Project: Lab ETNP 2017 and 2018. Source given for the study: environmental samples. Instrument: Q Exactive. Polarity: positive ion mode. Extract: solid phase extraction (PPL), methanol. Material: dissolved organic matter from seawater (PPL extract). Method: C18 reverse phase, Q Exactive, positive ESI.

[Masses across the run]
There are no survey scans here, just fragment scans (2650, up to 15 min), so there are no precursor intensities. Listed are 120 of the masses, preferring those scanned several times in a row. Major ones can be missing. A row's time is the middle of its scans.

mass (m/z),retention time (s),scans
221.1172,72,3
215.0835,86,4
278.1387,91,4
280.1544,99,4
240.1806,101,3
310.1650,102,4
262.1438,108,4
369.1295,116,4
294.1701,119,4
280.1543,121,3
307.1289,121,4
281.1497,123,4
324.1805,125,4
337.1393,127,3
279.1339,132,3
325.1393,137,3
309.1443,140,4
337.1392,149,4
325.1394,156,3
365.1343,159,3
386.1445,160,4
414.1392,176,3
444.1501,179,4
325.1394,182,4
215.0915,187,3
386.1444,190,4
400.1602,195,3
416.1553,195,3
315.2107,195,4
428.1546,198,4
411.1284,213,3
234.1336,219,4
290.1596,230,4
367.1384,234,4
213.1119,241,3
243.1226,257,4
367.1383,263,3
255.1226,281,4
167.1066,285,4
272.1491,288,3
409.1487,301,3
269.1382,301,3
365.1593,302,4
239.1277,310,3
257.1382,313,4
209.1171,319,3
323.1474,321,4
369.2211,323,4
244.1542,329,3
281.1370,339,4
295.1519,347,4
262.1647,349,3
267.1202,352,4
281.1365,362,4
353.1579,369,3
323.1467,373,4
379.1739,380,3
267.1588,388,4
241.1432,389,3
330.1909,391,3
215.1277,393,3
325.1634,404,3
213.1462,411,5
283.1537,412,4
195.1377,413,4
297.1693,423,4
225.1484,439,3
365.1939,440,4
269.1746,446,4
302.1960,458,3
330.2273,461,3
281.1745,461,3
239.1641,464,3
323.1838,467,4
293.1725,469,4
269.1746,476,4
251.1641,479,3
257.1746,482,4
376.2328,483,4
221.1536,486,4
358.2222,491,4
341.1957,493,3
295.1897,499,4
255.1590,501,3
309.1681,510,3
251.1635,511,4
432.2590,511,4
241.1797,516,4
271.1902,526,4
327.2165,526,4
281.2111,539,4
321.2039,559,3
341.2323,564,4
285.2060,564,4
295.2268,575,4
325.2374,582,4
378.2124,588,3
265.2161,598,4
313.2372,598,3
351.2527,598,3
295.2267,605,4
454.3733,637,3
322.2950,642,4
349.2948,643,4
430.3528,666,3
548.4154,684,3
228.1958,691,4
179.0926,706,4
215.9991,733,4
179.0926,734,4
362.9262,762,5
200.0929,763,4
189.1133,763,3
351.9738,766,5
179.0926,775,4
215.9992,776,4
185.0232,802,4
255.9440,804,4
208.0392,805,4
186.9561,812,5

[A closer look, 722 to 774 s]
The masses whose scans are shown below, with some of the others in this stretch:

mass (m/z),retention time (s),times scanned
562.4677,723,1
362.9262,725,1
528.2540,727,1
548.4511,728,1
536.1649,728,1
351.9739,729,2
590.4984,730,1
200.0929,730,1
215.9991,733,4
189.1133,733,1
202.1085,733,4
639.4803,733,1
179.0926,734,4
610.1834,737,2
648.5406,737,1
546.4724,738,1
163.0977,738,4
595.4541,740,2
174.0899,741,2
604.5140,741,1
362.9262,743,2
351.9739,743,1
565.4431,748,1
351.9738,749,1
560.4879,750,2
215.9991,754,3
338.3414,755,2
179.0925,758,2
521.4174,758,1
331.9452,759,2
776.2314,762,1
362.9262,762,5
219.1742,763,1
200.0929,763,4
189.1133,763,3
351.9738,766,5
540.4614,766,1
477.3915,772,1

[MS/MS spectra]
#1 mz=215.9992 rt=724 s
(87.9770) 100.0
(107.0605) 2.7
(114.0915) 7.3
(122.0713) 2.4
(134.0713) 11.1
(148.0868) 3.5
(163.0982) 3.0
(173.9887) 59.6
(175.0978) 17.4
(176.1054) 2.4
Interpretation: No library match. No formula scored well. Precursor loses C2H2O to 173.9887.

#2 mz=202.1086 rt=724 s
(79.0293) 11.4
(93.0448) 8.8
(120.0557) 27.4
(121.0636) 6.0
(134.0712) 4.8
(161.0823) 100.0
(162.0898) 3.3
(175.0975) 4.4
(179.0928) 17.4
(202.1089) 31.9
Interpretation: Ion formula C10H12N5+; adduct and structure open.
Fragment ions:
- 79.0293 C4H3N2+
- 93.0448 C5H5N2+
- 120.0557 C6H6N3+
- 134.0712 C7H8N3+
- 161.0823 C8H9N4+
- 175.0975 C9H11N4+
- 202.1089 precursor

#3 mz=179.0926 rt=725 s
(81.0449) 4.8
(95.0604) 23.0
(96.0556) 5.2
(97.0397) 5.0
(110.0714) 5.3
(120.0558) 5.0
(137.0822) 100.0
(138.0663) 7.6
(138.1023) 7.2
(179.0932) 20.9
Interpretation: Ion formula C8H11N4O+; adduct and structure open.
Fragment ions:
- 81.0449 C4H5N2+
- 95.0604 C5H7N2+
- 96.0556 C4H6N3+
- 97.0397 C4H5N2O+
- 110.0714 C5H8N3+
- 120.0558 C6H6N3+
- 137.0822 C6H9N4+
- 138.0663 C6H8N3O+
- 179.0932 precursor

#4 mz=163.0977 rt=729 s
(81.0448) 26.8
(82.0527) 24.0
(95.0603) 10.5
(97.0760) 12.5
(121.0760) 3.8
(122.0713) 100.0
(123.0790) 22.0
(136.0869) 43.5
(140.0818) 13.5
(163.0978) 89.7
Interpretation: Ion formula C8H11N4+; adduct and structure open.
Fragment ions:
- 81.0448 C4H5N2+
- 95.0603 C5H7N2+
- 97.0760 C5H9N2+
- 122.0713 C6H8N3+
- 136.0869 C7H10N3+
- 163.0978 precursor

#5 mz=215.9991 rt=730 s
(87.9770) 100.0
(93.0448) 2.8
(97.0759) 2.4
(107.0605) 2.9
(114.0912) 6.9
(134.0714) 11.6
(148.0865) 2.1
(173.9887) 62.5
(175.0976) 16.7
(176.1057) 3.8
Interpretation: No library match. No formula scored well. Precursor loses C2H2O to 173.9887.

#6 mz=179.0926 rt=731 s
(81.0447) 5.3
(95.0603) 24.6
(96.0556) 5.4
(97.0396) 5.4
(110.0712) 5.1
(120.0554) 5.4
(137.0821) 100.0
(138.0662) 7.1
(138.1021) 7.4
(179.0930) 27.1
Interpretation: Ion formula C8H11N4O+; adduct and structure open.
Fragment ions:
- 81.0447 C4H5N2+
- 95.0603 C5H7N2+
- 96.0556 C4H6N3+
- 97.0396 C4H5N2O+
- 110.0712 C5H8N3+
- 120.0554 C6H6N3+
- 137.0821 C6H9N4+
- 138.0662 C6H8N3O+
- 179.0930 precursor

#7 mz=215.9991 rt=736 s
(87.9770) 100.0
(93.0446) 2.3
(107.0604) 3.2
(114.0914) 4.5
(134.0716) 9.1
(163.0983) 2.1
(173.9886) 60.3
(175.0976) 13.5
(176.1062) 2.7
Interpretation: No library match. No formula scored well. Precursor loses C2H2O to 173.9886.

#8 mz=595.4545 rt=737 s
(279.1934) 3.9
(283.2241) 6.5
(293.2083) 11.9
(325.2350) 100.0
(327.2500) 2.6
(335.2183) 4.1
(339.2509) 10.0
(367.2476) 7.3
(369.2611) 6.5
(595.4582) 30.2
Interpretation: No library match. Formula candidates: C33H64NaO7+, score 0.60. Top candidate: [M+Na]+ of C33H64O7. Under C33H64NaO7+: peaks explained: 369.2611 C19H38NaO5+, 339.2509 C18H36NaO4+, 335.2183 C18H32NaO4+, 325.2350 C17H34NaO4+, 293.2083 C16H30NaO3+, 283.2241 C15H32NaO3+.

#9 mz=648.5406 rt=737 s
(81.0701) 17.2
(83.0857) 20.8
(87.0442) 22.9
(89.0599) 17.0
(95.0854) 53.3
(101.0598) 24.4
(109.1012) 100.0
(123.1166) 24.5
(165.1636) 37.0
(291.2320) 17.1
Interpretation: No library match. Formula candidates: C36H74NO8+, score 0.83. Under C36H74NO8+: assigned ions: 291.2320 C19H31O2+, 165.1636 C12H21+, 109.1012 C8H13+, 101.0598 C5H9O2+, 95.0854 C7H11+, 87.0442 C4H7O2+, 83.0857 C6H11+, 81.0701 C6H9+.

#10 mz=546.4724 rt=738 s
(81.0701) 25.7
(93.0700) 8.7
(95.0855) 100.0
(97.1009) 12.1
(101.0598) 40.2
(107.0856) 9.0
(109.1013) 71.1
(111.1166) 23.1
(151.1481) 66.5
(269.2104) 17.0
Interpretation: Level 4: C31H60O6 | [M+NH4]+.
Fragment ions:
- 81.0701 C6H9+
- 93.0700 C7H9+
- 95.0855 C7H11+
- 97.1009 C7H13+
- 101.0598 C5H9O2+
- 107.0856 C8H11+
- 109.1013 C8H13+
- 111.1166 C8H15+
- 151.1481 C11H19+
- 269.2104 C16H29O3+

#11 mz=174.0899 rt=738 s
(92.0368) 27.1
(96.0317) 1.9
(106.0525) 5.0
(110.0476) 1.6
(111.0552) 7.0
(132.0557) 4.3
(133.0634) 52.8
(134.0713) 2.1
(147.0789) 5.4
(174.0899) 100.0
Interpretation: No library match. No formula scored well. Precursor loses HCN to 147.0789. Fragments with one fitting formula: 132.0557 C7H6N3+.

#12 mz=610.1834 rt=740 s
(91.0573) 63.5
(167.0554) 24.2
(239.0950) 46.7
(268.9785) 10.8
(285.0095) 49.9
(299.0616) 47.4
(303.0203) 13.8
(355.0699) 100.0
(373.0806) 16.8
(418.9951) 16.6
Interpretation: Likely siloxane background ion.

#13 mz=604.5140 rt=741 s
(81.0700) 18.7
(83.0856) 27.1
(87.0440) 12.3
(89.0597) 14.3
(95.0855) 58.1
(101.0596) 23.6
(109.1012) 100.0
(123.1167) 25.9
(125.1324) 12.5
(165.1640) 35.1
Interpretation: Formula only (level 4): C34H66O7, [M+NH4]+.
Fragment ions:
- 81.0700 C6H9+
- 83.0856 C6H11+
- 87.0440 C4H7O2+
- 95.0855 C7H11+
- 101.0596 C5H9O2+
- 109.1012 C8H13+
- 125.1324 C9H17+
- 165.1640 C12H21+

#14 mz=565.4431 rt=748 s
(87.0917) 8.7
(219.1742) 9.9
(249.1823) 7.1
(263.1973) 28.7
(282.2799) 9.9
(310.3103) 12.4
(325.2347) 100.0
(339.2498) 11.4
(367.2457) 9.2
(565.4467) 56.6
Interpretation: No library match. Formula candidates: C32H62NaO6+, score 0.20. Fragments with one fitting formula: 87.0917 C4H11N2+.

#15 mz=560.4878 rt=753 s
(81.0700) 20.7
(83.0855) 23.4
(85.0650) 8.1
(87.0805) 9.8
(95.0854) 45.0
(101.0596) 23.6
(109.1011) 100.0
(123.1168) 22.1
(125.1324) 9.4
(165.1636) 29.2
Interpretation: Ion C32H66NO6+; neutral C32H62O6, RDBE 2; structure open.
Fragment ions:
- 81.0700 C6H9+
- 83.0855 C6H11+
- 85.0650 C5H9O+
- 87.0805 C5H11O+
- 95.0854 C7H11+
- 101.0596 C5H9O2+
- 109.1011 C8H13+
- 125.1324 C9H17+
- 165.1636 C12H21+

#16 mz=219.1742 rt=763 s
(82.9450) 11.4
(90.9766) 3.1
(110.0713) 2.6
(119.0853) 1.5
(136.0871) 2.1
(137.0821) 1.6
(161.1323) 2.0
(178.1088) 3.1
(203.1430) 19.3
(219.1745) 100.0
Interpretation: Tentative composition C15H23O+. The call may need more than this one scan.

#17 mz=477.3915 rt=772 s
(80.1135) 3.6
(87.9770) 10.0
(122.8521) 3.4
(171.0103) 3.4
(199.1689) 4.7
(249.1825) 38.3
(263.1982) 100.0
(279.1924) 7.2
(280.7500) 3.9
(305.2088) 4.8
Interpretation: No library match. Formula candidates: C28H54NaO4+, score 0.20.

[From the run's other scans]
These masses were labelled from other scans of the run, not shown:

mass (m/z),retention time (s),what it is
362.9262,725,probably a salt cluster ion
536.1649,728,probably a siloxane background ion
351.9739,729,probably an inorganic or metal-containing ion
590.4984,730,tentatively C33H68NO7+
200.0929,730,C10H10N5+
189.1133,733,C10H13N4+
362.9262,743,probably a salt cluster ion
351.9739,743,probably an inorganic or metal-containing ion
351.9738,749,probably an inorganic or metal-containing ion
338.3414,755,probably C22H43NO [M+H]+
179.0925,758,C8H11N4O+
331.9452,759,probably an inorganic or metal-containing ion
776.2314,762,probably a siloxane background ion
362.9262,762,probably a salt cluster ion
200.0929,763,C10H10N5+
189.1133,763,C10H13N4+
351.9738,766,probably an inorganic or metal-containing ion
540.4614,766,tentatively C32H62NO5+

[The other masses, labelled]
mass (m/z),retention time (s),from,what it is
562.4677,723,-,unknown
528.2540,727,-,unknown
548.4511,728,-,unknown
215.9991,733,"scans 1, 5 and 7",unknown
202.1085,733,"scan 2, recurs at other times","C10H12N5+ (perhaps background, or a peak's tail)"
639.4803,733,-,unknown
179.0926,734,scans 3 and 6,C8H11N4O+
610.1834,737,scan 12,probably a siloxane background ion
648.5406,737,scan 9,unknown
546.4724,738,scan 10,probably C31H60O6 [M+NH4]+
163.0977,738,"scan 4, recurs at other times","C8H11N4+ (perhaps background, or a peak's tail)"
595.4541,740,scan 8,unknown
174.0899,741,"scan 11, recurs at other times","unknown (perhaps background, or a peak's tail)"
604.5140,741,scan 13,probably C34H66O7 [M+NH4]+
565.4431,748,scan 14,unknown
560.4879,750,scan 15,C32H66NO6+
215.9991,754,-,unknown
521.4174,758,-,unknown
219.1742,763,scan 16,tentatively C15H23O+
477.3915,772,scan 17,unknown